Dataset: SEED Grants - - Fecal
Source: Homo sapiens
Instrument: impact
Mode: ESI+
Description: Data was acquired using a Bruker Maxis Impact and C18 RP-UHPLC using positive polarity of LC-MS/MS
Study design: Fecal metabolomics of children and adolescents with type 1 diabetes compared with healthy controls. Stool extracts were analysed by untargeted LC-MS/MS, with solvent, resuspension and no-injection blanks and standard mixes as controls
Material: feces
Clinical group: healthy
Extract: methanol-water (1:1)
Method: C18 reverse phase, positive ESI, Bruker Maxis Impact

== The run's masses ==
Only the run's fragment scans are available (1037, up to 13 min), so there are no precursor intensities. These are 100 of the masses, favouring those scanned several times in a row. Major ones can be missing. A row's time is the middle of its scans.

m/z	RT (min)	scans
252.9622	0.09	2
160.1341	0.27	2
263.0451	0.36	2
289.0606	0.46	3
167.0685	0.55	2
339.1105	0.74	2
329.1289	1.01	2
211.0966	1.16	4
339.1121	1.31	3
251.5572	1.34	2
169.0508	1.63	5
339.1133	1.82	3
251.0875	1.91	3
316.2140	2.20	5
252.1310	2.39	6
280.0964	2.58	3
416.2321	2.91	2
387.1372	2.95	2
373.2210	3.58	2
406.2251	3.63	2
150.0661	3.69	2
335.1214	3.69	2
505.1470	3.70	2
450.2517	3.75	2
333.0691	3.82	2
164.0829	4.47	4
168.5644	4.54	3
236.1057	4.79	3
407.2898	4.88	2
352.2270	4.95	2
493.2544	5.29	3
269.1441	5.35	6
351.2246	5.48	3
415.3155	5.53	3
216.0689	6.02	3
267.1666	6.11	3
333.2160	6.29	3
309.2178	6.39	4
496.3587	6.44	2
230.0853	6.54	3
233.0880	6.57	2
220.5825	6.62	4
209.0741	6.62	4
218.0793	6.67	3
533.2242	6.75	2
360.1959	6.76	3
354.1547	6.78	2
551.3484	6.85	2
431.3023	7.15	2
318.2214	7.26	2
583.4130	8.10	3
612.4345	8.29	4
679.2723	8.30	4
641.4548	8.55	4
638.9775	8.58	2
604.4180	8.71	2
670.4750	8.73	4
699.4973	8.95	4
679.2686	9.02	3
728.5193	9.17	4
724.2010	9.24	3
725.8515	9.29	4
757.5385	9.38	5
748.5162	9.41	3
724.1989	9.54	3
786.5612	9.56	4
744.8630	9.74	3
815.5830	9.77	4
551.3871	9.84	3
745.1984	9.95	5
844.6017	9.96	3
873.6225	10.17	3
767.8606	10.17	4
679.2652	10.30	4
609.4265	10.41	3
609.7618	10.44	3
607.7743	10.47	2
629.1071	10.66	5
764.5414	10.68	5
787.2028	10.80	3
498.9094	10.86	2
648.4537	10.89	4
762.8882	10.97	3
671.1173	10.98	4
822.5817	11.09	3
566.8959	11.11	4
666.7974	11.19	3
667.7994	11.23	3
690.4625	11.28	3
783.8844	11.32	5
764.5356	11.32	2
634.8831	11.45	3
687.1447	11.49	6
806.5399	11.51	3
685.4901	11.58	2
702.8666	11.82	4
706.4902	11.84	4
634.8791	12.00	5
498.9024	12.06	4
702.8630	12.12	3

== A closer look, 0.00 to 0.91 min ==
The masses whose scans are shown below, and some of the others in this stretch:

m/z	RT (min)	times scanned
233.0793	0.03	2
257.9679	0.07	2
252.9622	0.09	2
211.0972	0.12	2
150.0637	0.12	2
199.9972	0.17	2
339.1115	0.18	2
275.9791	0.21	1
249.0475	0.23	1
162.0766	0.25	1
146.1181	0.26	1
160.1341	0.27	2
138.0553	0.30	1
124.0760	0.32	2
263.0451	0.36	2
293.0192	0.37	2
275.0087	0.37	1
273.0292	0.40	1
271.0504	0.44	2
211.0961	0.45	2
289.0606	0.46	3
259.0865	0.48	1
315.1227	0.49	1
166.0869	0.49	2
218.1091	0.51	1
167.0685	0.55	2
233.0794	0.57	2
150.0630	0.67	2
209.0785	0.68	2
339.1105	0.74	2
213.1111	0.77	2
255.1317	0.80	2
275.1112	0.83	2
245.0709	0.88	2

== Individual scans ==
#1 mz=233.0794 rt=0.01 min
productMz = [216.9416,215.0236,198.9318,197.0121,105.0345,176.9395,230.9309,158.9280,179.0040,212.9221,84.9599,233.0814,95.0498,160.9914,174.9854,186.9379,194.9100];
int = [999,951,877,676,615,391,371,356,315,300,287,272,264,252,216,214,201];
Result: Reads as inorganic or metal-containing ion. This scan alone may not settle the call.

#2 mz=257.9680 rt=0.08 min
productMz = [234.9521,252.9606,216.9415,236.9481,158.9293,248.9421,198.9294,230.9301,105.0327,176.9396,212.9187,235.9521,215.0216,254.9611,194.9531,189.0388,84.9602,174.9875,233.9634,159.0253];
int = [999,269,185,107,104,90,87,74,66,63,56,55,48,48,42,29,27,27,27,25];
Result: Reads as inorganic or metal-containing ion.

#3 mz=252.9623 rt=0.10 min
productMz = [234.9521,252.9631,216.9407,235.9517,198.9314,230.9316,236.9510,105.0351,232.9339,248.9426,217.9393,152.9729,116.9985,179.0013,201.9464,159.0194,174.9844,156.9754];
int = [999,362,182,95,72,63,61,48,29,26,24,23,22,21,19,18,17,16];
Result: Reads as inorganic or metal-containing ion.

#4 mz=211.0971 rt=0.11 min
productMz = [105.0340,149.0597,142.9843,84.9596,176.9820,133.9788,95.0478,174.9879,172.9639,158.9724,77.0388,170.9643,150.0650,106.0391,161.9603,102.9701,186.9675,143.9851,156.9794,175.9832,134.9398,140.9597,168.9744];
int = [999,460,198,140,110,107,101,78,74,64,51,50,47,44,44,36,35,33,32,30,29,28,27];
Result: Likely 2-(2-Hydroxyethoxy)ethyl benzoate, O=C(OCCOCCO)c1ccccc1 (C11H14O4, [M+H]+). Class: Benzene and substituted derivatives.
Peak assignments:
  149.0597 C9H9O2+
  105.0340 C7H5O+ benzoyl
  95.0478 C6H7O+
  77.0388 C6H5+ phenyl
Chance of each structure for C11H14O4 [M+H]+:
  2-(2-Hydroxyethoxy)ethyl benzoate, O=C(OCCOCCO)c1ccccc1 (72%)
  not listed (28%)

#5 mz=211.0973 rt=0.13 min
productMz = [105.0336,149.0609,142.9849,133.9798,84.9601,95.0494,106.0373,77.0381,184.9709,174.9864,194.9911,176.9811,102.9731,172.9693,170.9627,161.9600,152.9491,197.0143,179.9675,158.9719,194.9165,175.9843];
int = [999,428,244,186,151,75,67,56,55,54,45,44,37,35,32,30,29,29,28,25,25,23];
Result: Likely 2-(2-Hydroxyethoxy)ethyl benzoate, O=C(OCCOCCO)c1ccccc1 (C11H14O4, [M+H]+). Class: Benzene and substituted derivatives.
Peak assignments:
  149.0609 C9H9O2+
  105.0336 C7H5O+ benzoyl
  95.0494 C6H7O+
  77.0381 C6H5+ phenyl
Chance of each structure for C11H14O4 [M+H]+:
  2-(2-Hydroxyethoxy)ethyl benzoate, O=C(OCCOCCO)c1ccccc1 (72%)
  not listed (28%)

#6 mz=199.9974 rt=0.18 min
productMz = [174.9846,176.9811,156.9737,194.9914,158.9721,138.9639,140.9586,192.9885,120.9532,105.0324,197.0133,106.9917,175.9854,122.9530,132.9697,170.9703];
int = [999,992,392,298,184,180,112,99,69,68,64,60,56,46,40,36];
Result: Reads as inorganic or metal-containing ion.

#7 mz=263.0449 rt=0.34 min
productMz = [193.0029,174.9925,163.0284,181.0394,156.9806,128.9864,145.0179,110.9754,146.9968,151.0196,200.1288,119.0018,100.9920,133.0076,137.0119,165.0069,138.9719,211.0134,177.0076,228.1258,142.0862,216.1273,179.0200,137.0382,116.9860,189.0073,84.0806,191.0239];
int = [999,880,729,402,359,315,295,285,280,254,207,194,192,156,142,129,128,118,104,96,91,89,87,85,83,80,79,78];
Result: Probably not a sample metabolite as such: calcium adduct ion, CaC11H13NO4+.

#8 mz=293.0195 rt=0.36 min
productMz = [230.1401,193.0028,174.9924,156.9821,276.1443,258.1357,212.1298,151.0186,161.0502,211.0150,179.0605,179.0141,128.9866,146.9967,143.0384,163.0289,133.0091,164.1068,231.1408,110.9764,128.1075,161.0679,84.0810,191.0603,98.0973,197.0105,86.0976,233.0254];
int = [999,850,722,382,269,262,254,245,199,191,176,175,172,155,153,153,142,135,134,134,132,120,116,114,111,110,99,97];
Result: Low-mass fragments fit 86.0976 C5H12N+, 84.0810 C5H10N+.

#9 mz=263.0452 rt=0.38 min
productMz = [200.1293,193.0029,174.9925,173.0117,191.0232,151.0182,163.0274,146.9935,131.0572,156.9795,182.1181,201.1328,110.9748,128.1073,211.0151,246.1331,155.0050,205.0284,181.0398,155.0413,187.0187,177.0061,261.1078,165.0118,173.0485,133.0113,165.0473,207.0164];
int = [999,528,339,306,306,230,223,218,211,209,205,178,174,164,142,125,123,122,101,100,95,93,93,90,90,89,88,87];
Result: Probably not a sample metabolite as such: calcium adduct ion, CaC11H13NO4+.

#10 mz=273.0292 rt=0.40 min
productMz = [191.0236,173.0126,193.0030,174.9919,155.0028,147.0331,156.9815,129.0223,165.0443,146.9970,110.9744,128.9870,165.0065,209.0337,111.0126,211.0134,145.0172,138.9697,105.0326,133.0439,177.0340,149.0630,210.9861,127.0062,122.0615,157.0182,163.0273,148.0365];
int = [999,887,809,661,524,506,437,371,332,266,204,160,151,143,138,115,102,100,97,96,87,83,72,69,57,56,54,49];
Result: Tentative formulas, best first: C8H9N4O5S+, score 0.52. Top candidate: [M+H]+ of C8H8N4O5S. Under C8H9N4O5S+: fragments: 191.0236 C4H7N4O3S+, 177.0340 C5H9N2O3S+, 173.0126 C4H5N4O2S+, 138.9697 C2H3O5S+, 122.0615 C7H8NO+, 110.9744 CH3O4S+.

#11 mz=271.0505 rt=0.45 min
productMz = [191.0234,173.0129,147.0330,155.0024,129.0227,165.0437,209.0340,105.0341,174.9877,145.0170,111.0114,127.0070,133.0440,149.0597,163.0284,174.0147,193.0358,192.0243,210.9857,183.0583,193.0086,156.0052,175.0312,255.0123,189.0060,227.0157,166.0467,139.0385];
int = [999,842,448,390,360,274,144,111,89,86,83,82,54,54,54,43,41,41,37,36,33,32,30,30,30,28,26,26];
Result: Reads as metal adduct ion.

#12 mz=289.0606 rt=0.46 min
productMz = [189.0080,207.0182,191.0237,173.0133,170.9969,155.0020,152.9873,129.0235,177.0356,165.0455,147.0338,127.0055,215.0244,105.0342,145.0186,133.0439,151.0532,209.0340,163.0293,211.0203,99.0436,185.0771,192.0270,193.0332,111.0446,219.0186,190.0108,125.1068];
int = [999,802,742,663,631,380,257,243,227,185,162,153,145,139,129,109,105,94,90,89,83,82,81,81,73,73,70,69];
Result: Reads as metal adduct ion.

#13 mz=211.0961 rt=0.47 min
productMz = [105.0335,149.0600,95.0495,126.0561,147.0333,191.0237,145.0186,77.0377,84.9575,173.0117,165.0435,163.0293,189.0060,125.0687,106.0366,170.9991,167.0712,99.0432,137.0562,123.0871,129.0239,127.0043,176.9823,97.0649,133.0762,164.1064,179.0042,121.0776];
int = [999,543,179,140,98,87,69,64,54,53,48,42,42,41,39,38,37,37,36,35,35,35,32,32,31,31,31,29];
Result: C11H15O4+; most likely C11H14O4 as [M+H]+. No structure assigned. This scan alone may not settle the call.
Peak assignments:
  149.0600 C9H9O2+
  105.0335 C7H5O+
  95.0495 C6H7O+
  77.0377 C6H5+
Chance of each structure for C11H14O4 [M+H]+:
  2-(2-Hydroxyethoxy)ethyl benzoate, O=C(OCCOCCO)c1ccccc1 (24%)
  2-(1-hydroxyethoxy)ethyl benzoate, CC(O)OCCOC(=O)c1ccccc1 (3%)
  2-(methoxymethoxy)ethyl benzoate, COCOCCOC(=O)c1ccccc1 (3%)
  not listed (70%)

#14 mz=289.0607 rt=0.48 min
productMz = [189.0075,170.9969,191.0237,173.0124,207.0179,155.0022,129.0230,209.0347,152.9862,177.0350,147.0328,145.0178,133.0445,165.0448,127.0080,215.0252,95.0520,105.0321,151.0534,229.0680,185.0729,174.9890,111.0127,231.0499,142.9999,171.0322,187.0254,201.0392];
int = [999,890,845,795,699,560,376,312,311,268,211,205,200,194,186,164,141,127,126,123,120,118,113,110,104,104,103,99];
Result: Reads as metal adduct ion.

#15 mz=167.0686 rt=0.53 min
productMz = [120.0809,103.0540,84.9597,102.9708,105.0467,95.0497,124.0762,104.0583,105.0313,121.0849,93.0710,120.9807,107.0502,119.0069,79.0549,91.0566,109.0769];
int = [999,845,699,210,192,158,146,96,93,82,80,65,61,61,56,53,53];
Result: Reads as inorganic or metal-containing ion. This scan alone may not settle the call.

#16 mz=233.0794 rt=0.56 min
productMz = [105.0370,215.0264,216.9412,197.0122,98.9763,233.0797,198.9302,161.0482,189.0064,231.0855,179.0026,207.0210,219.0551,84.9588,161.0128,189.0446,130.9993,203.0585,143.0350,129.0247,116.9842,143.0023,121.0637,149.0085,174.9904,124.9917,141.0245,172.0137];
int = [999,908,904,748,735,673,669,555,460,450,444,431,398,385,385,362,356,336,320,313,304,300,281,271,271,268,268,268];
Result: Ion formula probably C11H14NaO4+. This ion alone may not settle the call. Much of the strong signal is not assigned to this ion.

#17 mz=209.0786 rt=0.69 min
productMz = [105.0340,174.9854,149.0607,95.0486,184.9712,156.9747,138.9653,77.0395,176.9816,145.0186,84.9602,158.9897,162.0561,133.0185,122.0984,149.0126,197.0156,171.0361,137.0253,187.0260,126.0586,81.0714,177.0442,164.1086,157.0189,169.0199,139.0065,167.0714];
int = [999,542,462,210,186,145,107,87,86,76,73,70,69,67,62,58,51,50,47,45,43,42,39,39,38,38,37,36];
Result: Ion formula probably C11H13O4+. This scan alone may not settle the call.
Peak assignments:
  149.0607 C9H9O2+
  137.0253 C7H5O3+
  105.0340 C7H5O+
  95.0486 C6H7O+
  81.0714 C6H9+
  77.0395 C6H5+

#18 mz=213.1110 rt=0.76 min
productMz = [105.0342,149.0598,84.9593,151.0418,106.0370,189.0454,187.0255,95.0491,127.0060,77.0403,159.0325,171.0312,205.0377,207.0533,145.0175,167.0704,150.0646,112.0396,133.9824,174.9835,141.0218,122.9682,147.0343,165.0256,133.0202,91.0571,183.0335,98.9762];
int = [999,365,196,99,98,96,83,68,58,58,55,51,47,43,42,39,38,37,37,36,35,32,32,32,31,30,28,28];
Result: Tentative formulas, best first: C11H17O4+, score 0.09.

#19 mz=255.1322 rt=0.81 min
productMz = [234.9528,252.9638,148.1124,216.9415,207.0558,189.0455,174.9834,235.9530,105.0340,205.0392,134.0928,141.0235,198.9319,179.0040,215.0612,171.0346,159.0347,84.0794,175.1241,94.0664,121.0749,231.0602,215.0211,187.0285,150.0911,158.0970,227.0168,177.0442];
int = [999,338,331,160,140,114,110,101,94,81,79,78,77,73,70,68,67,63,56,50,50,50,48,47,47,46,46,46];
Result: Ion formula probably C12H19N2O4+. This scan alone may not settle the call. Much of the strong signal is not assigned to this ion.

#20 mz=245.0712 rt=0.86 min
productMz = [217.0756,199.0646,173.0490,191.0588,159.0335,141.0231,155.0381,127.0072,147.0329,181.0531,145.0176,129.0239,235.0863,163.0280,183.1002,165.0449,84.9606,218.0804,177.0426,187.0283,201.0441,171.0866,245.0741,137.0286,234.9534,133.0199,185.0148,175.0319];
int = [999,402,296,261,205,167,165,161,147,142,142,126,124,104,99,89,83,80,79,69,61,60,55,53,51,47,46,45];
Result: Reads as metal adduct ion. This scan alone may not settle the call.

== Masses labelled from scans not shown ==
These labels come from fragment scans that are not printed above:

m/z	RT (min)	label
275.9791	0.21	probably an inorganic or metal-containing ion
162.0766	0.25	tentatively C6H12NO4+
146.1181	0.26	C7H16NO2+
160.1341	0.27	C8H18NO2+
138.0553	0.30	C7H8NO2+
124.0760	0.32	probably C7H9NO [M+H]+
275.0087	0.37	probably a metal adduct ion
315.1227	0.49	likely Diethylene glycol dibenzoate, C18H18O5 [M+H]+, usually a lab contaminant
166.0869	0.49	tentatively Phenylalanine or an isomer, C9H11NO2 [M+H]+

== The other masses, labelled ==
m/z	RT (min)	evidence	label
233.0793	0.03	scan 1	probably an inorganic or metal-containing ion
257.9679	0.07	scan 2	probably an inorganic or metal-containing ion
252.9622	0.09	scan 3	probably an inorganic or metal-containing ion
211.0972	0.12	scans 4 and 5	likely 2-(2-Hydroxyethoxy)ethyl benzoate, C11H14O4 [M+H]+, usually a lab contaminant
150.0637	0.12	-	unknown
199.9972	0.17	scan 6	probably an inorganic or metal-containing ion
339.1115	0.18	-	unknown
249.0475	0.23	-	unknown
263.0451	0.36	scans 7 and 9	probably a calcium adduct ion
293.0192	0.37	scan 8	unknown
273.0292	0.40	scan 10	unknown
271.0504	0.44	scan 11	probably a metal adduct ion
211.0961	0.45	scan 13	probably C11H14O4 [M+H]+
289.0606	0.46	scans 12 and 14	probably a metal adduct ion
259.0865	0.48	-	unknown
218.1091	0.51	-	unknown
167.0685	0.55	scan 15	probably an inorganic or metal-containing ion
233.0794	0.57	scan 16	tentatively C11H14NaO4+ (the spectrum may be mixed)
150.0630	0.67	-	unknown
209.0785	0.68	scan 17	tentatively C11H13O4+
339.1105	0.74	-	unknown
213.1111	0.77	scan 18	unknown
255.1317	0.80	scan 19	tentatively C12H19N2O4+ (the spectrum may be mixed)
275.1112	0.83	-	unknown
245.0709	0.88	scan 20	probably a metal adduct ion